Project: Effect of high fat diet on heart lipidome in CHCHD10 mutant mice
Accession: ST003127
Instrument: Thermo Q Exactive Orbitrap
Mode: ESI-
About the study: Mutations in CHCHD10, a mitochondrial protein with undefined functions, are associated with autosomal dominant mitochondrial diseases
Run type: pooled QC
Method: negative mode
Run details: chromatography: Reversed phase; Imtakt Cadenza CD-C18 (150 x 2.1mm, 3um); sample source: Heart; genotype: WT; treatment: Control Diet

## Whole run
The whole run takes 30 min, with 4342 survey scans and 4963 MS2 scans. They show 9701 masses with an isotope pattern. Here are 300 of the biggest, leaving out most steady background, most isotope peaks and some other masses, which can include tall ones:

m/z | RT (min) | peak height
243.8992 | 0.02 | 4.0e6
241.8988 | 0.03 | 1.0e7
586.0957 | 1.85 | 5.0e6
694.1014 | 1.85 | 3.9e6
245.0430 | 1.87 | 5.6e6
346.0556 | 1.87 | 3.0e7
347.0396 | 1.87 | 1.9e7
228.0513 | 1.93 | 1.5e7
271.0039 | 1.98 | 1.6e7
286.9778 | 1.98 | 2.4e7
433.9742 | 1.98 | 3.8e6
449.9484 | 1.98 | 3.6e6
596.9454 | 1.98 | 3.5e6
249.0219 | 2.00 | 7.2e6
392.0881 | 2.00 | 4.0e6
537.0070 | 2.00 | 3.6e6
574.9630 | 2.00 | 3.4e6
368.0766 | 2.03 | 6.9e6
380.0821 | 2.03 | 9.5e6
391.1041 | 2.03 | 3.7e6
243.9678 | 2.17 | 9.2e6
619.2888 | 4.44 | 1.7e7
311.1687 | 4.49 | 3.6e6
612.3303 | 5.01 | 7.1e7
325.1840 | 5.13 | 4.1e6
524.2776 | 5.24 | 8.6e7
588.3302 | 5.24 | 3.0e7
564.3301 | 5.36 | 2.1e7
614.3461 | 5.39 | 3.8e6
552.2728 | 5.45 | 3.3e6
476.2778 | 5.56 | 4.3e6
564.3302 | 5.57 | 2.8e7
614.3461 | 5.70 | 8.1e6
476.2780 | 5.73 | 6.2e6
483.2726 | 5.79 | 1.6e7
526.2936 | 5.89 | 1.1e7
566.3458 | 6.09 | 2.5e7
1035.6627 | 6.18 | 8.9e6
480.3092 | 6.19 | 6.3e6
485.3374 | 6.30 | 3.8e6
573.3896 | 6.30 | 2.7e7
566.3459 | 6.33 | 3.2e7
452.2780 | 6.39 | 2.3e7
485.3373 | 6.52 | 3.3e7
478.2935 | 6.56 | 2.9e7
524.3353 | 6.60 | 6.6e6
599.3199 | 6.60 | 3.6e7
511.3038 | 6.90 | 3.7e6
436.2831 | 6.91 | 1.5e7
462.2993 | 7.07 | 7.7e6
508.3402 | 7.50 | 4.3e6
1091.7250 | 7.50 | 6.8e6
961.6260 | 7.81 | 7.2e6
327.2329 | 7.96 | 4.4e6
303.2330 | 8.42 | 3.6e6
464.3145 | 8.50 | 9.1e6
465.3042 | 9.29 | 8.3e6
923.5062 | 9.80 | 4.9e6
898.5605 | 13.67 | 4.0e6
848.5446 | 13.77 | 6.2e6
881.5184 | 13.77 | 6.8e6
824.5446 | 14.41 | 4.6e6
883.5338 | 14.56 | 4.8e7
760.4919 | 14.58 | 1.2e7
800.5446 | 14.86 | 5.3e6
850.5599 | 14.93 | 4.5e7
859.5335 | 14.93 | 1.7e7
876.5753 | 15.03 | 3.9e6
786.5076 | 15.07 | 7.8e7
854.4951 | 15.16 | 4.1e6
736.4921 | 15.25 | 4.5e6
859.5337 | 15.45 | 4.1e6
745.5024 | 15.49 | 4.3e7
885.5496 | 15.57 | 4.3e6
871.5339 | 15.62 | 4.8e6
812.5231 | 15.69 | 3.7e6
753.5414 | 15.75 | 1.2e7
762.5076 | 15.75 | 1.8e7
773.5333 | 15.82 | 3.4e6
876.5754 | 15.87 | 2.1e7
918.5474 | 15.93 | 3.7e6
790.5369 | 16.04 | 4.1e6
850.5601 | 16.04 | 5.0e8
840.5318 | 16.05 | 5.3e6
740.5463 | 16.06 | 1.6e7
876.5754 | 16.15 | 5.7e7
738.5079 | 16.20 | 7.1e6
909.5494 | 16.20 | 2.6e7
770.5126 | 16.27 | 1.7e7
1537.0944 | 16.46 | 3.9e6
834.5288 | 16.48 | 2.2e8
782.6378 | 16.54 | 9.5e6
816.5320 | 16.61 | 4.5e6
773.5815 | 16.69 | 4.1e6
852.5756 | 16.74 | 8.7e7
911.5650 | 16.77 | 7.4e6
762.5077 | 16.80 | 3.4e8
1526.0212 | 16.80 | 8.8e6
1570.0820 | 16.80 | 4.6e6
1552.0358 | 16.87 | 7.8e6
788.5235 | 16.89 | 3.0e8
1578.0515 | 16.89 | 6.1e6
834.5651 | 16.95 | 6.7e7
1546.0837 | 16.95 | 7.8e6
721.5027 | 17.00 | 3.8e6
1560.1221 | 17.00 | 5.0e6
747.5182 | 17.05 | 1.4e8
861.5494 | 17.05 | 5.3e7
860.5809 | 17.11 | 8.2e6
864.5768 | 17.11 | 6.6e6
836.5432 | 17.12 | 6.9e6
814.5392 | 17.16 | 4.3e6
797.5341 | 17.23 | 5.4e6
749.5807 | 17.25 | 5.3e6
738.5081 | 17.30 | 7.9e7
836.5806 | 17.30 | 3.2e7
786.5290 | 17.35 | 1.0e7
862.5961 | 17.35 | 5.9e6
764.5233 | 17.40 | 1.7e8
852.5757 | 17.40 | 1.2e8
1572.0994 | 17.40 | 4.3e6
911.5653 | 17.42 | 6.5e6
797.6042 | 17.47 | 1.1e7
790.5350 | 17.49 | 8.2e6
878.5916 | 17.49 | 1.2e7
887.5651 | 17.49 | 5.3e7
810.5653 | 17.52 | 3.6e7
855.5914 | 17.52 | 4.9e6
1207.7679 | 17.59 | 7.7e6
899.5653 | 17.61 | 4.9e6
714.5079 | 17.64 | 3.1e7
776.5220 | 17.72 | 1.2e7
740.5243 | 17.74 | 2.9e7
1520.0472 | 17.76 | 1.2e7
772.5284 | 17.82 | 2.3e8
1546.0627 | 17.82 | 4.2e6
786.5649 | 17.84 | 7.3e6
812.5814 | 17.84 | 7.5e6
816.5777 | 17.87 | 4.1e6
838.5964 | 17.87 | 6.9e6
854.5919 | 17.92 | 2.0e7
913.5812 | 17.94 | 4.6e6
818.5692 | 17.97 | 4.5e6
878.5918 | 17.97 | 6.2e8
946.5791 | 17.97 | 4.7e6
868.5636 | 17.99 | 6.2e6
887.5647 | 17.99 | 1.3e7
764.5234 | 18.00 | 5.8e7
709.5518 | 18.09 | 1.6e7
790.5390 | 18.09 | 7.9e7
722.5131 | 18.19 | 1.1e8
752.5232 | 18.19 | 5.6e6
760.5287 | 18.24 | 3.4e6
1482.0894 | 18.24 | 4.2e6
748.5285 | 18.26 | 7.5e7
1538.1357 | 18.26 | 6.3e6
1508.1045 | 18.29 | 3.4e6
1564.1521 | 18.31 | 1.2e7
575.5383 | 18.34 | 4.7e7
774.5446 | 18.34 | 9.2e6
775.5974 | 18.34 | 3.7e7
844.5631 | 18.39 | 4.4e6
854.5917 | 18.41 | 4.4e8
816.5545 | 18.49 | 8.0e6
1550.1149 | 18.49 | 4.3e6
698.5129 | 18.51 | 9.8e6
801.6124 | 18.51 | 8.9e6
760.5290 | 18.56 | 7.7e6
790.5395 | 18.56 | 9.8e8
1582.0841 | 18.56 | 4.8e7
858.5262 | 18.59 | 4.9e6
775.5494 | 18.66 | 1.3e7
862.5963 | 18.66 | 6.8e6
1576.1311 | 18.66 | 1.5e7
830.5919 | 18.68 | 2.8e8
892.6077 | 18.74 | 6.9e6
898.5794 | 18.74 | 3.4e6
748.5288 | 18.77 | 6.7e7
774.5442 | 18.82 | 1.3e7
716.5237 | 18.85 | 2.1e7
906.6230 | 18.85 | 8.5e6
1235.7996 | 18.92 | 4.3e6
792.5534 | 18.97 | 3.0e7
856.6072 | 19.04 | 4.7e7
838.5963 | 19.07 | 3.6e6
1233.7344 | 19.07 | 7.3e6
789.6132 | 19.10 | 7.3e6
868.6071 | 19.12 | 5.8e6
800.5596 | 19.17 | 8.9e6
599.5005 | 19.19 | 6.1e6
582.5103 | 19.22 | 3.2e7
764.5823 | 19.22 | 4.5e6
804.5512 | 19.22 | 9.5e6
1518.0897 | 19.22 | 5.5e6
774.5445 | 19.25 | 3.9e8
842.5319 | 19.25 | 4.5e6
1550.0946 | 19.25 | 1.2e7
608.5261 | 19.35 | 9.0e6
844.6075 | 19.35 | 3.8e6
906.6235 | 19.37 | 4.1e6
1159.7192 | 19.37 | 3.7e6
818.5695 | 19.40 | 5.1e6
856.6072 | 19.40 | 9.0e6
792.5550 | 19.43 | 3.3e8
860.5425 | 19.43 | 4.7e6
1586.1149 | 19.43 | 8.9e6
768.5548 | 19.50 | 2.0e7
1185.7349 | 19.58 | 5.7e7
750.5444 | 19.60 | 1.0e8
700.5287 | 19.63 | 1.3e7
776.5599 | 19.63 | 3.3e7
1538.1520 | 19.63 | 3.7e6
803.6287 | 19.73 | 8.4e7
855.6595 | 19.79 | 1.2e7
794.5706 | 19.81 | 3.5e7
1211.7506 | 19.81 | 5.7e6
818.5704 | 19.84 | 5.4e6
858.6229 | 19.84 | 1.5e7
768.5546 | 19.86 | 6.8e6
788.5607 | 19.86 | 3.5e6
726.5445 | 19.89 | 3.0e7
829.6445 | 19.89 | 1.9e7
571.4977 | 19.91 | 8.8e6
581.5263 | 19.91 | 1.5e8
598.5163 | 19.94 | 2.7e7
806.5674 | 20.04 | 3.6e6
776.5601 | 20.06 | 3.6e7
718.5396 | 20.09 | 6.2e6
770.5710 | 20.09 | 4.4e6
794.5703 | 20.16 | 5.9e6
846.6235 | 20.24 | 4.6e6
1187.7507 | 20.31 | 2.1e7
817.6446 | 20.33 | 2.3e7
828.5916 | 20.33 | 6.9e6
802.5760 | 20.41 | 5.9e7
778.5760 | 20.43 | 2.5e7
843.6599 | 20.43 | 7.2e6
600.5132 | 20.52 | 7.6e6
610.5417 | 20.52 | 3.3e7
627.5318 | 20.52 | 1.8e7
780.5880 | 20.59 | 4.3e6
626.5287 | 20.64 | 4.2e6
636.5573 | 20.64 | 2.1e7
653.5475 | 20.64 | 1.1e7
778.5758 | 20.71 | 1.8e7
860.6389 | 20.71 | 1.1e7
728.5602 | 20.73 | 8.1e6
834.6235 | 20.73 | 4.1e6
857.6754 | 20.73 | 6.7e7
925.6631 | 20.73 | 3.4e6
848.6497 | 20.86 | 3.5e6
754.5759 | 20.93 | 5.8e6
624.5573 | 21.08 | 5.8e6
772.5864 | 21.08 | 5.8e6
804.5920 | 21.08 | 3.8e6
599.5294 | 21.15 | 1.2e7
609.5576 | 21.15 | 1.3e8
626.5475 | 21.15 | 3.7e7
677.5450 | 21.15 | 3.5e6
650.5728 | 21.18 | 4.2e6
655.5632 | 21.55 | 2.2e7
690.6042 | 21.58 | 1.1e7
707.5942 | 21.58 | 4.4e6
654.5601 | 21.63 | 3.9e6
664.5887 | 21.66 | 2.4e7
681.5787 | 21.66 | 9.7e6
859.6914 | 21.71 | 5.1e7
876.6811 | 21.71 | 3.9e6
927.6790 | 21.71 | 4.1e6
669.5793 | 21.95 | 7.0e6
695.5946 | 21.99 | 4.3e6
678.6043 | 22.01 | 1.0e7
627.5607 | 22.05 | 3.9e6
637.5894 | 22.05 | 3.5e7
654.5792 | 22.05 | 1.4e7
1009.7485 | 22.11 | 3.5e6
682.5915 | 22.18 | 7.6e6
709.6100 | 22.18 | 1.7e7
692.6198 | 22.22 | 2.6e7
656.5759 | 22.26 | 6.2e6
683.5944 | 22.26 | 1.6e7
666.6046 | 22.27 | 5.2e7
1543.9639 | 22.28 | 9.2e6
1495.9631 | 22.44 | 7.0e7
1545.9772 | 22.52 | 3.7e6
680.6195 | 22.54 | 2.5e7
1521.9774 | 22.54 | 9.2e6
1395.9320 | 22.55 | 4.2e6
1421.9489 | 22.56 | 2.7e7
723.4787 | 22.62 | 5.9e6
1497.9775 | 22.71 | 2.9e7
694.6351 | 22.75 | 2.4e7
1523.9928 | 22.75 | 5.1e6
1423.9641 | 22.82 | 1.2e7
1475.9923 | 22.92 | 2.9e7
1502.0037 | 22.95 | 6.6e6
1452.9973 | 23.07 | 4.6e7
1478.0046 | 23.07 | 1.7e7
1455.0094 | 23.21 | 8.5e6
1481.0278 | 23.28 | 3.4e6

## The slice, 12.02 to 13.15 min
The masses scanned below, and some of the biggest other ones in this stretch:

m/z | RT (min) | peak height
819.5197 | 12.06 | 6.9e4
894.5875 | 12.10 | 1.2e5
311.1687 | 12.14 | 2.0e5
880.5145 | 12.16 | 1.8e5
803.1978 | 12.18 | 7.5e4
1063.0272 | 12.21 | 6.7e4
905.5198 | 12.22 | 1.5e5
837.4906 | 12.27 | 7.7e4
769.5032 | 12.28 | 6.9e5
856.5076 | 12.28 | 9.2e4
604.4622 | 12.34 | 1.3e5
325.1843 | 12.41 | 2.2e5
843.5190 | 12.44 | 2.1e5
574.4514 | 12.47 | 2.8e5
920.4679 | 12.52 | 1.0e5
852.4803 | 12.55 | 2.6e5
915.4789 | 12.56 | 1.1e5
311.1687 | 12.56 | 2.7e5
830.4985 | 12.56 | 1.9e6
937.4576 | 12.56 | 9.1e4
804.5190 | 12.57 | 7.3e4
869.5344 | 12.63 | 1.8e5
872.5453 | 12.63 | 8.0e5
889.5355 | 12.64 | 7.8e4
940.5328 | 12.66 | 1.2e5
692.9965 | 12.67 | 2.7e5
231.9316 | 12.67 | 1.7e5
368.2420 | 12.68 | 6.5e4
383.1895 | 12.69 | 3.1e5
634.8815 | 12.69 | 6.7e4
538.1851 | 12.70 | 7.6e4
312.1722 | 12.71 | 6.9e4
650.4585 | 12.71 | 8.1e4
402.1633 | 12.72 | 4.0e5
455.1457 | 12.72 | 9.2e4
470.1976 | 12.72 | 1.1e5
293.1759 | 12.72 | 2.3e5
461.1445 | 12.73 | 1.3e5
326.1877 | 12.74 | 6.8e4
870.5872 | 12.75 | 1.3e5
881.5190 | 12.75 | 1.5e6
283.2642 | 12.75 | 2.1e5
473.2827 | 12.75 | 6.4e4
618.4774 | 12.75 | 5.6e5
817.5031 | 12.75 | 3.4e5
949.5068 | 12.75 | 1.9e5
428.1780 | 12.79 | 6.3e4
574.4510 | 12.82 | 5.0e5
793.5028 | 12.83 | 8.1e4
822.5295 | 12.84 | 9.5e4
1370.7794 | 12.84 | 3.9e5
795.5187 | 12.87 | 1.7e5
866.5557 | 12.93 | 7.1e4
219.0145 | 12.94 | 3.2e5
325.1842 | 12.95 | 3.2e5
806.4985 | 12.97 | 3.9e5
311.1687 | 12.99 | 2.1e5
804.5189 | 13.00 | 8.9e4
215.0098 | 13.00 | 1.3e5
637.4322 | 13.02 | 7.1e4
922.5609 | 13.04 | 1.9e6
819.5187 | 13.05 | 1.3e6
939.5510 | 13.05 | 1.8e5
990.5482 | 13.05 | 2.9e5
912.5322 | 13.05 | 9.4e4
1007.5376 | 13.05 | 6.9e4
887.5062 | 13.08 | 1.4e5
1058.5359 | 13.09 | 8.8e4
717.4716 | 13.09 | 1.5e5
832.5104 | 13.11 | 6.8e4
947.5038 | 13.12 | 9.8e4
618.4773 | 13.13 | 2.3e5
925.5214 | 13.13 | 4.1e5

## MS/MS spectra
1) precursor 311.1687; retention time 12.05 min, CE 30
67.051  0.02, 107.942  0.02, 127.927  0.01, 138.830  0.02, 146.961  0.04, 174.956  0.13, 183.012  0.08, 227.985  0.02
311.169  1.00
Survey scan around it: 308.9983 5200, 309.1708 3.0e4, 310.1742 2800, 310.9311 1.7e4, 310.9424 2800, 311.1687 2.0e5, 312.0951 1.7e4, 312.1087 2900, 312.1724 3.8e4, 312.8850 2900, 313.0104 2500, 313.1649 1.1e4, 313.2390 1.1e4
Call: Ion formula probably C17H27O3S-. The call may need more than this one scan.

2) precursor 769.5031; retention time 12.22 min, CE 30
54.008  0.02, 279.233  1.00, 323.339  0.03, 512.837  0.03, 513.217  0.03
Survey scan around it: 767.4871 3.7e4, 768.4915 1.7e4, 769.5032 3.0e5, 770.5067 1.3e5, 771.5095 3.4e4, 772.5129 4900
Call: Ion formula probably C42H74O10P-.
Peak formulas, by exact mass:
  m/z 279.233 C18H31O2-

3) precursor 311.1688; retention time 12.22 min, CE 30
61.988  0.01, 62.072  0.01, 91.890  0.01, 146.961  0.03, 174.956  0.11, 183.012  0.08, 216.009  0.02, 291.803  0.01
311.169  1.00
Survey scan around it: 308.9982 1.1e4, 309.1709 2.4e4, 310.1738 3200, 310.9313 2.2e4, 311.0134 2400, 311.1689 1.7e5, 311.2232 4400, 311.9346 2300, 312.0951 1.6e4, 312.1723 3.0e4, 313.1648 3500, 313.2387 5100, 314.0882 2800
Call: Ion formula probably C17H27O3S-. The call may need more than this one scan.

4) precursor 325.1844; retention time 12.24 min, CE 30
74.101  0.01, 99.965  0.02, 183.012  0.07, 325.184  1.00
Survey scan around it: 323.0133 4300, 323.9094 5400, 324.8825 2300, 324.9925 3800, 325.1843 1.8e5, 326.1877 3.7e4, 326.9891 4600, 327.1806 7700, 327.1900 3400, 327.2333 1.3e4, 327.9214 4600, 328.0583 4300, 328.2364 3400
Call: C18H29O3S-; most likely C18H30O3S as [M-H]-. No structure assigned.
Peak formulas, by exact mass:
  m/z 183.012 C8H7O3S-
  m/z 325.184 C18H29O3S- (precursor)

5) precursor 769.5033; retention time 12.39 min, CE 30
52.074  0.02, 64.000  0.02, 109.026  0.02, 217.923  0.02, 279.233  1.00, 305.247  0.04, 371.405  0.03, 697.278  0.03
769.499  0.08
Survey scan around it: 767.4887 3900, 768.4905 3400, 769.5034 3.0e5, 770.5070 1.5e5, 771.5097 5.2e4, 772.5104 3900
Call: C42H74O10P-; most likely C42H75O10P as [M-H]-. No structure assigned.
Peak formulas, by exact mass:
  m/z 279.233 C18H31O2-
  m/z 769.499 C42H74O10P- (precursor)

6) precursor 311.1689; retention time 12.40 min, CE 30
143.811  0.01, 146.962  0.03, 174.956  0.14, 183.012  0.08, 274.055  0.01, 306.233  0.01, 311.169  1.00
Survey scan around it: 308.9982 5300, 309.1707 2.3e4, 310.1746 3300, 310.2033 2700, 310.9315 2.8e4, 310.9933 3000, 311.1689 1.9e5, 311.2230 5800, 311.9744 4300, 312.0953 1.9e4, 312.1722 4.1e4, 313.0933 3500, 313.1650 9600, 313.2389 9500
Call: Ion formula probably C17H27O3S-. The call may need more than this one scan.

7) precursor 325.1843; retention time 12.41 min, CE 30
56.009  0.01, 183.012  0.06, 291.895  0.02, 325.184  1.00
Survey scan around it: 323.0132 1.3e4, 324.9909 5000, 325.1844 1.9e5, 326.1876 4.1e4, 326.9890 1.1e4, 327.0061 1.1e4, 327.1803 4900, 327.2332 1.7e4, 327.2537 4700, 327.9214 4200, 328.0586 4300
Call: C18H29O3S-; most likely C18H30O3S as [M-H]-. No structure assigned. Class: Benzene and substituted derivatives.
Peak formulas, by exact mass:
  m/z 183.012 C8H7O3S-
  m/z 325.184 C18H29O3S- (precursor)

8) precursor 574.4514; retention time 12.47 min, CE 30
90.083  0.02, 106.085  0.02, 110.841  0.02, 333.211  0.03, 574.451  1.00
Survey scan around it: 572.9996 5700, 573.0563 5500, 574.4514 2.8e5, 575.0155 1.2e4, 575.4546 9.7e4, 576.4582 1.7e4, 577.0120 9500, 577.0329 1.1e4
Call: Ion formula probably C32H64NO5S-.

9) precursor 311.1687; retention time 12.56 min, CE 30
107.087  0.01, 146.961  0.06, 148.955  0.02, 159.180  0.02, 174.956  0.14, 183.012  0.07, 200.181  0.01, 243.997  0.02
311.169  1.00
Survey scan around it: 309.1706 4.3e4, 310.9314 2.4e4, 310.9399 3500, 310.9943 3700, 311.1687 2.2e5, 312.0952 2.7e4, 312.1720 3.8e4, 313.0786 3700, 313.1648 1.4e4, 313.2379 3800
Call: Ion formula probably C17H27O3S-. The call may need more than this one scan.

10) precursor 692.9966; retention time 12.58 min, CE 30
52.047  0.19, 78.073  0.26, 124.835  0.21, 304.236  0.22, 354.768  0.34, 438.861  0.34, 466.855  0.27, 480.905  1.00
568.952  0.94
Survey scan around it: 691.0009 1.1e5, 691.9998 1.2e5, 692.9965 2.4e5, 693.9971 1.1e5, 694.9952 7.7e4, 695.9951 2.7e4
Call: Reads as inorganic or metal-containing ion. A better scan would help confirm this.

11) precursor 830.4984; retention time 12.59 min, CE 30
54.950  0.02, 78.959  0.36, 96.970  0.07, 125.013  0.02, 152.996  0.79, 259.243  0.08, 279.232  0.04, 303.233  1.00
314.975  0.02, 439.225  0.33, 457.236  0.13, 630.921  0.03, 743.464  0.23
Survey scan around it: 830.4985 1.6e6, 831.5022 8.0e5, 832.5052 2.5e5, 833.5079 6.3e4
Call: phosphatidylserine; PS 20:4_20:4; C46H74NO10P; [M-H]-.
Peak formulas, by exact mass:
  m/z 78.959 O3P-
  m/z 96.970 H2O4P-
  m/z 152.996 C3H6O5P-
  m/z 259.243 C19H31-
  m/z 303.233 C20H31O2-
  m/z 439.225 C23H36O6P-
  m/z 457.236 C23H38O7P-
  m/z 743.464 C43H68O8P- (loss of C3H5NO2)

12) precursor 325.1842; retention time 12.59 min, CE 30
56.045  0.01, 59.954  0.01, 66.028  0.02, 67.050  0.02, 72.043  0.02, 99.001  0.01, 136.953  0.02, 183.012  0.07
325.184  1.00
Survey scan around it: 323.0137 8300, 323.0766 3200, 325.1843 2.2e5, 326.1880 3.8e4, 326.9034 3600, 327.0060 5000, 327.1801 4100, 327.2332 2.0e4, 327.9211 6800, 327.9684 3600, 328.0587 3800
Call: C18H29O3S-; most likely C18H30O3S as [M-H]-. No structure assigned.

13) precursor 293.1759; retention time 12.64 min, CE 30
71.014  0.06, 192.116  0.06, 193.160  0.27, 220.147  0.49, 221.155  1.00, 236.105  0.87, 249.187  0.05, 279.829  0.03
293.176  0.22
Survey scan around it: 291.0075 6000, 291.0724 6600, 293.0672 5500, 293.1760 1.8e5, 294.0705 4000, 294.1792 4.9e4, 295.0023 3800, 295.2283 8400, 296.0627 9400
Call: Likely CC(C)(C)C1=CC(O)(CCC(=O)O)C=C(C(C)(C)C)C1=O or a close isomer (C17H26O4, [M-H]-).
Possible structures for C17H26O4 [M-H]- (probability):
  CC(C)(C)C1=CC(O)(CCC(=O)O)C=C(C(C)(C)C)C1=O 44%
  other 56%
Peak formulas, by exact mass:
  m/z 71.014 C3H3O2-
  m/z 193.160 C13H21O-
  m/z 220.147 C14H20O2-•
  m/z 221.155 C14H21O2- (loss of C3H4O2)
  m/z 236.105 C13H16O4-•
  m/z 293.176 C17H25O4- (precursor)

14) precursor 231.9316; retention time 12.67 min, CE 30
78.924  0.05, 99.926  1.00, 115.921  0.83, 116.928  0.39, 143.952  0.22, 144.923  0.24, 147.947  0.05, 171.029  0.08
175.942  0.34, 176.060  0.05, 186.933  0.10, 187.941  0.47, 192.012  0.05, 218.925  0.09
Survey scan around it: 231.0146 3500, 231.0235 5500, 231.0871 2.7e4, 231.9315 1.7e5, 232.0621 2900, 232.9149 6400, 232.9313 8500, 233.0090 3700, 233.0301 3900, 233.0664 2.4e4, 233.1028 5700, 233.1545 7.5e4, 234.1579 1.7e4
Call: Reads as inorganic or metal-containing ion.

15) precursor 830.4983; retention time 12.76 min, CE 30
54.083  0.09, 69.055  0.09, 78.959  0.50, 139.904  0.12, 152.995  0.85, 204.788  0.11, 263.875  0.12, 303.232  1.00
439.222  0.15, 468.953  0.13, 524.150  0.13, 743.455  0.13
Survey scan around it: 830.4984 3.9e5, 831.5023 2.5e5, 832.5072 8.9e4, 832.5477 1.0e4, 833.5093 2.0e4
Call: C46H73NO10P-; most likely C46H74NO10P as [M-H]-. No structure assigned. Class: Glycerophospholipids.
Peak formulas, by exact mass:
  m/z 78.959 O3P-
  m/z 152.995 C3H6O5P-
  m/z 303.232 C20H31O2-

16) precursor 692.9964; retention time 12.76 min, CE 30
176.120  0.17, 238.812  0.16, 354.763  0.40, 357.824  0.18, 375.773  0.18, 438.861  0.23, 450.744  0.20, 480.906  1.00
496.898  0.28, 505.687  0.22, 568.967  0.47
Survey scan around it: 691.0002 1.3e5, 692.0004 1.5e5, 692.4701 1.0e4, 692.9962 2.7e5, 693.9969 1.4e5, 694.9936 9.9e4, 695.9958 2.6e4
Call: Reads as inorganic or metal-containing ion.

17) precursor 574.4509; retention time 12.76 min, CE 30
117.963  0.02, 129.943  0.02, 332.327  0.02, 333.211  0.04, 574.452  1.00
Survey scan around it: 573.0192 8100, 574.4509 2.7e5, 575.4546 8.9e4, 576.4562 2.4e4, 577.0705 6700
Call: [M-H]- of C32H65NO5S; a weak lead is Sulfobacin B, CC(C)CCCCCCCCCCCC(=O)NC(CS(=O)(=O)O)C(O)CCCCCCCCCCCC(C)C or something close to it.

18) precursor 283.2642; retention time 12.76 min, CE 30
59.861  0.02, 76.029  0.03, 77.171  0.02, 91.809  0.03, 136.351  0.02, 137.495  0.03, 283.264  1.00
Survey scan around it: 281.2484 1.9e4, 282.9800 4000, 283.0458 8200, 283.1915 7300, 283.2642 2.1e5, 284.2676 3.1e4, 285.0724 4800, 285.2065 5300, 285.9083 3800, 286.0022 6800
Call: Ion formula C18H35O2-; adduct and structure open. A better scan would help confirm this.

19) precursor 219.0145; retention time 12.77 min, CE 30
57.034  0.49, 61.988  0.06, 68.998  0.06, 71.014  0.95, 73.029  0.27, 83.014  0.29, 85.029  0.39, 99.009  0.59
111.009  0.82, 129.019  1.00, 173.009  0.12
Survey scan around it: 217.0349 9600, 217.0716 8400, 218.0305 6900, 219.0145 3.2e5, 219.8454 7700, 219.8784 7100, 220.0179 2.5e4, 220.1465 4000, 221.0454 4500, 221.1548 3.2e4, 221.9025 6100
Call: Ion formula C7H7O8-; adduct and structure open.
Peak formulas, by exact mass:
  m/z 57.034 C3H5O-
  m/z 68.998 C3HO2-
  m/z 71.014 C3H3O2-
  m/z 73.029 C3H5O2-
  m/z 83.014 C4H3O2-
  m/z 85.029 C4H5O2-
  m/z 99.009 C4H3O3-
  m/z 111.009 C5H3O3-
  m/z 129.019 C5H5O4- (loss of C2H2O4)
  m/z 173.009 C6H5O6- (loss of CH2O2)

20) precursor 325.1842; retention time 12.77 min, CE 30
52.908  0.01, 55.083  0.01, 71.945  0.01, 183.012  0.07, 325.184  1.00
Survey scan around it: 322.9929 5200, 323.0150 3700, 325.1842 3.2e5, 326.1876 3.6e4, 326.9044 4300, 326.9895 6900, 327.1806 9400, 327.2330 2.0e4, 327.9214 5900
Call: C18H29O3S-; most likely C18H30O3S as [M-H]-. No structure assigned.
Peak formulas, by exact mass:
  m/z 183.012 C8H7O3S-
  m/z 325.184 C18H29O3S- (precursor)

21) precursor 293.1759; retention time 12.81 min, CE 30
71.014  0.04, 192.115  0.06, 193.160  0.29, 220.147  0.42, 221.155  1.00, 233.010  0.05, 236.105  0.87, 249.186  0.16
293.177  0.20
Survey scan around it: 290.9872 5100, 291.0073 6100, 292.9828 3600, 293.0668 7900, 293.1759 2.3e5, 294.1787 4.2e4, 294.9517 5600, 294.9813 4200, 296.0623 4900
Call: Likely CC(C)(C)C1=CC(O)(CCC(=O)O)C=C(C(C)(C)C)C1=O or a close isomer (C17H26O4, [M-H]-).
Possible structures for C17H26O4 [M-H]- (probability):
  CC(C)(C)C1=CC(O)(CCC(=O)O)C=C(C(C)(C)C)C1=O 44%
  other 56%
Peak formulas, by exact mass:
  m/z 193.160 C13H21O-
  m/z 220.147 C14H20O2-•
  m/z 221.155 C14H21O2- (loss of C3H4O2)
  m/z 236.105 C13H16O4-•
  m/z 249.186 C16H25O2- (loss of CO2)
  m/z 293.177 C17H25O4- (precursor)

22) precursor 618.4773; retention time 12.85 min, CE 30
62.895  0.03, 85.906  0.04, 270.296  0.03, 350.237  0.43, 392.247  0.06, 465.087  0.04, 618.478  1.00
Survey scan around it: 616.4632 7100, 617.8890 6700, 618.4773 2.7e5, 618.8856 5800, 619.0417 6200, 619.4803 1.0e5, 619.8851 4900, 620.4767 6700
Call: Ion formula probably C34H68NO6S-.
Possible structures for C34H69NO6S [M-H]- (probability):
  Sulfobacin A, CC(C)CCCCCCCCCCCC(O)CC(=O)NC(CS(=O)(=O)O)C(O)CCCCCCCCCCCC(C)C 43%
  CCCCCCCCCCCCCCCC(O)C(=O)NC(CS(=O)(=O)O)C(O)CCCCCCCCCCCCCC 8%
  CCCCCCCCCCCCCCCCCC(O)C(CS(=O)(=O)O)NC(=O)C(O)CCCCCCCCCCCC 3%
  other 46%
Peak formulas, by exact mass:
  m/z 350.237 C17H36NO4S-
  m/z 392.247 C19H38NO5S-
  m/z 618.478 C34H68NO6S- (precursor)

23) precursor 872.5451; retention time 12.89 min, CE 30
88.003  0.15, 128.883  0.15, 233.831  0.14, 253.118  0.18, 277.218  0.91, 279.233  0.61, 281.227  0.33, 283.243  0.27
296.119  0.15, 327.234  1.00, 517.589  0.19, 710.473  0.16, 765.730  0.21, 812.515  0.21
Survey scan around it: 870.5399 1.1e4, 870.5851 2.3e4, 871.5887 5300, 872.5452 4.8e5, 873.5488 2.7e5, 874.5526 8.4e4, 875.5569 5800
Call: [M+HCOO]- of PC 40:9, C48H78NO8P.
Peak formulas, by exact mass:
  m/z 88.003 C2H2NO3-
  m/z 277.218 C18H29O2-
  m/z 279.233 C18H31O2-
  m/z 281.227 C21H29-
  m/z 283.243 C21H31-
  m/z 296.119 C15H21O4P-•
  m/z 327.234 C22H31O2-

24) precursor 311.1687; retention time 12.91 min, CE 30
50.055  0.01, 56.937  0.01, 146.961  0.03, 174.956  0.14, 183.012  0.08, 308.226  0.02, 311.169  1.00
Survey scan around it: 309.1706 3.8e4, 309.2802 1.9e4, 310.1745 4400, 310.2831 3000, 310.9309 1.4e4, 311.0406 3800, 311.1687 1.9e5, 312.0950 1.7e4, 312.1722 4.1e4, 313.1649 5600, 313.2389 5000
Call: Ion formula probably C17H27O3S-. A better scan would help confirm this.

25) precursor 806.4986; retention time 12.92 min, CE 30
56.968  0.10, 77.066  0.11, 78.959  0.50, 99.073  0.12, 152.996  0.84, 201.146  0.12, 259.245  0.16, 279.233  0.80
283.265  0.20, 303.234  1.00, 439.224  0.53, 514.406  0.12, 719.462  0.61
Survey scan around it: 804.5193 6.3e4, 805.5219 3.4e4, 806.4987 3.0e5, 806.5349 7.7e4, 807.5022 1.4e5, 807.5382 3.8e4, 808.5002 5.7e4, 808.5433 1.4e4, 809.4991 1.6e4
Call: Fragments are those of a phosphatidylserine. Mass fits PS 18:2_20:4, C44H74NO10P, as [M-H]-. Chain lengths come from the fragments; sn-positions and double-bond positions are open.
Peak formulas, by exact mass:
  m/z 78.959 O3P-
  m/z 152.996 C3H6O5P-
  m/z 279.233 C18H31O2-
  m/z 283.265 C18H35O2-
  m/z 439.224 C23H36O6P-
  m/z 514.406 C36H52NO-

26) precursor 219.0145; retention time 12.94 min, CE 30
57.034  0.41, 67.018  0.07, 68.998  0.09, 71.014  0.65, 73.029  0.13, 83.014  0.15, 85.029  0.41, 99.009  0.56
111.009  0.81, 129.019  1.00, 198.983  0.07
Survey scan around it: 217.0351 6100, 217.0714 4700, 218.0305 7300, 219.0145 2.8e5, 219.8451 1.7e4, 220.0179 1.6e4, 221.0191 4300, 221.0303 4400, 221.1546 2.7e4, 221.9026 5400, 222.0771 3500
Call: Ion formula C7H7O8-; adduct and structure open.
Peak formulas, by exact mass:
  m/z 57.034 C3H5O-
  m/z 67.018 C4H3O-
  m/z 68.998 C3HO2-
  m/z 71.014 C3H3O2-
  m/z 73.029 C3H5O2-
  m/z 83.014 C4H3O2-
  m/z 85.029 C4H5O2-
  m/z 99.009 C4H3O3-
  m/z 111.009 C5H3O3-
  m/z 129.019 C5H5O4- (loss of C2H2O4)

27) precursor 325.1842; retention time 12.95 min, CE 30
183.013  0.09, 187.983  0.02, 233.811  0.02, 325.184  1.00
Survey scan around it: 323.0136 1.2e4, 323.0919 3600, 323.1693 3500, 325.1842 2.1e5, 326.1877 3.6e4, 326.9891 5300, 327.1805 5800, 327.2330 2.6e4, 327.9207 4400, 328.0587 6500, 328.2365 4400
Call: C18H29O3S-; most likely C18H30O3S as [M-H]-. No structure assigned.
Peak formulas, by exact mass:
  m/z 183.013 C8H7O3S-
  m/z 325.184 C18H29O3S- (precursor)

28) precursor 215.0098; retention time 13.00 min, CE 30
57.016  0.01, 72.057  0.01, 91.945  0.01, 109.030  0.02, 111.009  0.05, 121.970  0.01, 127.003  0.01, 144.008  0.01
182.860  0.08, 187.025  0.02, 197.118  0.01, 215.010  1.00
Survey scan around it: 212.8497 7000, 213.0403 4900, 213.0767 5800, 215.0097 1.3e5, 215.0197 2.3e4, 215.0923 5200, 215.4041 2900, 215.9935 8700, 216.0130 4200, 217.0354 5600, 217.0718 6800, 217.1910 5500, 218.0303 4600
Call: Ion formula probably C10H3N2O4-. A better scan would help confirm this.

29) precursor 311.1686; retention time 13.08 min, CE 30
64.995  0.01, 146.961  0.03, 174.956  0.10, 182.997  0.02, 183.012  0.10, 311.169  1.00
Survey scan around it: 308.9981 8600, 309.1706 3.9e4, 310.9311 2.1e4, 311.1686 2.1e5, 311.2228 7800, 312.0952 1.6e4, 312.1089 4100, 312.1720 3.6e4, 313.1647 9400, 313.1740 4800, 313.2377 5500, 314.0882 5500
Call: Ion formula probably C17H27O3S-.

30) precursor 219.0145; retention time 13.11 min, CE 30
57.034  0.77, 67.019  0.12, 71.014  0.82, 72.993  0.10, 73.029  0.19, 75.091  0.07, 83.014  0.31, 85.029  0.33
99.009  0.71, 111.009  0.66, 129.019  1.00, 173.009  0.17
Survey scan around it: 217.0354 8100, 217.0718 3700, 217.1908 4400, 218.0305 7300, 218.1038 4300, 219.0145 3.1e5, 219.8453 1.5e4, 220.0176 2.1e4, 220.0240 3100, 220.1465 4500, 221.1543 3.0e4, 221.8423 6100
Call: Ion formula C7H7O8-; adduct and structure open.
Peak formulas, by exact mass:
  m/z 57.034 C3H5O-
  m/z 67.019 C4H3O-
  m/z 71.014 C3H3O2-
  m/z 72.993 C2HO3-
  m/z 73.029 C3H5O2-
  m/z 83.014 C4H3O2-
  m/z 85.029 C4H5O2-
  m/z 99.009 C4H3O3-
  m/z 111.009 C5H3O3-
  m/z 129.019 C5H5O4- (loss of C2H2O4)
  m/z 173.009 C6H5O6- (loss of CH2O2)

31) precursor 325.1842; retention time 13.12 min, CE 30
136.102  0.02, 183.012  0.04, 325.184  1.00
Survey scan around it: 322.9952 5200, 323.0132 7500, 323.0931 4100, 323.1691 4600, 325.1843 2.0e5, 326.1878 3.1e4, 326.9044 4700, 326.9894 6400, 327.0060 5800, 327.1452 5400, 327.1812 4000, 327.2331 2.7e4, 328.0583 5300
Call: C18H29O3S-; most likely C18H30O3S as [M-H]-. No structure assigned. Class: Benzene and substituted derivatives. A better scan would help confirm this.
Possible structures for C18H30O3S [M-H]- (probability):
  Dodecylbenzenesulfonic acid, CCCCCCCCCCCCc1ccc(S(=O)(=O)O)cc1 28%
  2-dodecylbenzenesulfonic acid, CCCCCCCCCCCCc1ccccc1S(=O)(=O)O 6%
  4-dodecan-3-ylbenzenesulfonic acid, CCCCCCCCCC(CC)c1ccc(S(=O)(=O)O)cc1 6%
  other 60%
Peak formulas, by exact mass:
  m/z 183.012 C8H7O3S-
  m/z 325.184 C18H29O3S- (precursor)

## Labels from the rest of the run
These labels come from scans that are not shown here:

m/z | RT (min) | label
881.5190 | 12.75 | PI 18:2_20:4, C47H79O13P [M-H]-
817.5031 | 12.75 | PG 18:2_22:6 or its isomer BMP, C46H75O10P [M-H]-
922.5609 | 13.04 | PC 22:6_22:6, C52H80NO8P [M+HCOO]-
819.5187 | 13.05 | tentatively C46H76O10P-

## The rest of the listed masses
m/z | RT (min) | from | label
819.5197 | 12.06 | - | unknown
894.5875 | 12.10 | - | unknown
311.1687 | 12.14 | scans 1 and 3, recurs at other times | tentatively C17H27O3S- (perhaps background, or a peak's tail)
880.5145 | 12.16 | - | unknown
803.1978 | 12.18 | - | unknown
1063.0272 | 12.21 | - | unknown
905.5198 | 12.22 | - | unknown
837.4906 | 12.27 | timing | probably [M-H+HCOONa]- of the molecule that gives 769.5032 (C42H75O10P)
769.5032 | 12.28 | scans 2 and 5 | probably C42H75O10P [M-H]-
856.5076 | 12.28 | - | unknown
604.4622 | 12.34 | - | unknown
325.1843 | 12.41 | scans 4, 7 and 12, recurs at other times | probably C18H30O3S [M-H]- (perhaps background, or a peak's tail)
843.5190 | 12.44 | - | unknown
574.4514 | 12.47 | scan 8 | tentatively C32H64NO5S-
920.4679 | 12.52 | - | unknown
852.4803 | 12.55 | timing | probably [M+Na-2H]- of the molecule that gives 830.4985 (PS 20:4_20:4)
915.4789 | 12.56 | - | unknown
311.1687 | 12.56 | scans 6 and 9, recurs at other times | tentatively C17H27O3S- (perhaps background, or a peak's tail)
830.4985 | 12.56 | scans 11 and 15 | PS 20:4_20:4, C46H74NO10P [M-H]-
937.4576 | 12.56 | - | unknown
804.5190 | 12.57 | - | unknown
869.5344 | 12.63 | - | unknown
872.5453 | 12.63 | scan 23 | PC 40:9, C48H78NO8P [M+HCOO]-
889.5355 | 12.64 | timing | probably [M+NO3]- of the molecule that gives 872.5453 (PC 40:9)
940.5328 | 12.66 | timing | probably [M+HCOO+HCOONa]- of the molecule that gives 872.5453 (PC 40:9)
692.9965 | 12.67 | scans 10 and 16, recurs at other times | probably an inorganic or metal-containing ion (perhaps background, or a peak's tail)
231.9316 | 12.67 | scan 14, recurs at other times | probably an inorganic or metal-containing ion (perhaps background, or a peak's tail)
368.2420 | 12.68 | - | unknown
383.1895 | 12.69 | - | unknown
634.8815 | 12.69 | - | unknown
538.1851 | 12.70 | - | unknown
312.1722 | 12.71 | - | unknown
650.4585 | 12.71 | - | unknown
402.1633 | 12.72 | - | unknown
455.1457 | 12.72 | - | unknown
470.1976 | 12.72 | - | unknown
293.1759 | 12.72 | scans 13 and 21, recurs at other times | likely CC(C)(C)C1=CC(O)(CCC(=O)O)C=C(C(C)(C)C)C1=O or an isomer, C17H26O4 [M-H]-, usually a lab contaminant (perhaps background, or a peak's tail)
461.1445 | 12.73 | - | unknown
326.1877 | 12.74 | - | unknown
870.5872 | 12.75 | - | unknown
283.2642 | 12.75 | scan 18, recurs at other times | probably C18H35O2- (perhaps background, or a peak's tail)
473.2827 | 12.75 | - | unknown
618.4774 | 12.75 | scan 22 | tentatively C34H68NO6S-
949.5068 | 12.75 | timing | probably [M-H+HCOONa]- of the molecule that gives 881.5190 (PI 18:2_20:4)
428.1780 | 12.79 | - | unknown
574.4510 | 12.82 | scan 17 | tentatively Sulfobacin B or an isomer, C32H65NO5S [M-H]-
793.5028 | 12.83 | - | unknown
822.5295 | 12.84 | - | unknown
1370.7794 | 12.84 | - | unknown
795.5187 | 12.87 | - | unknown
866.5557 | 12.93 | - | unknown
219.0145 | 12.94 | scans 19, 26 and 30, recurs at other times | C7H7O8- (perhaps background, or a peak's tail)
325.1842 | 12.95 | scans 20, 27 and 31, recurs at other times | probably C18H30O3S [M-H]- (perhaps background, or a peak's tail)
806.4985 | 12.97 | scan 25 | PS 18:2_20:4, C44H74NO10P [M-H]-
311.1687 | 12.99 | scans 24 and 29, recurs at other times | tentatively C17H27O3S- (perhaps background, or a peak's tail)
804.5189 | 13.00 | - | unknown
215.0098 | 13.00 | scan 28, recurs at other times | tentatively C10H3N2O4- (perhaps background, or a peak's tail)
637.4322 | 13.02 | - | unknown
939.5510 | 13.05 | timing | probably [M+NO3]- of the molecule that gives 922.5609 (PC 22:6_22:6)
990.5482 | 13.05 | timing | probably [M+HCOO+HCOONa]- of the molecule that gives 922.5609 (PC 22:6_22:6)
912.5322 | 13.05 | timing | probably [M+Cl]- of the molecule that gives 922.5609 (PC 22:6_22:6)
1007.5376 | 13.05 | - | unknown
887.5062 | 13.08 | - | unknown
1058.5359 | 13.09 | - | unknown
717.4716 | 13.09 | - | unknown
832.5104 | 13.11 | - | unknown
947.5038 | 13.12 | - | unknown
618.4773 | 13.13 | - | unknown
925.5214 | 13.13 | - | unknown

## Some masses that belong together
- At 12.28 min, 2 masses probably come from one molecule, C42H75O10P: 769.5032 [M-H]- and 837.4906 [M-H+HCOONa]-.
- At 12.56 min, 2 masses probably come from one molecule, PS 20:4_20:4 (C46H74NO10P): 830.4985 [M-H]- and 852.4803 [M+Na-2H]-.
- At 12.63 min, 3 masses probably come from one molecule, PC 40:9 (C48H78NO8P): 872.5453 [M+HCOO]-, 889.5355 [M+NO3]- and 940.5328 [M+HCOO+HCOONa]-.
- At 12.75 min, 2 masses probably come from one molecule, PI 18:2_20:4 (C47H79O13P): 881.5190 [M-H]- and 949.5068 [M-H+HCOONa]-.
- At 13.04 min, 4 masses probably come from one molecule, PC 22:6_22:6 (C52H80NO8P): 922.5609 [M+HCOO]-, 912.5322 [M+Cl]-, 939.5510 [M+NO3]- and 990.5482 [M+HCOO+HCOONa]-.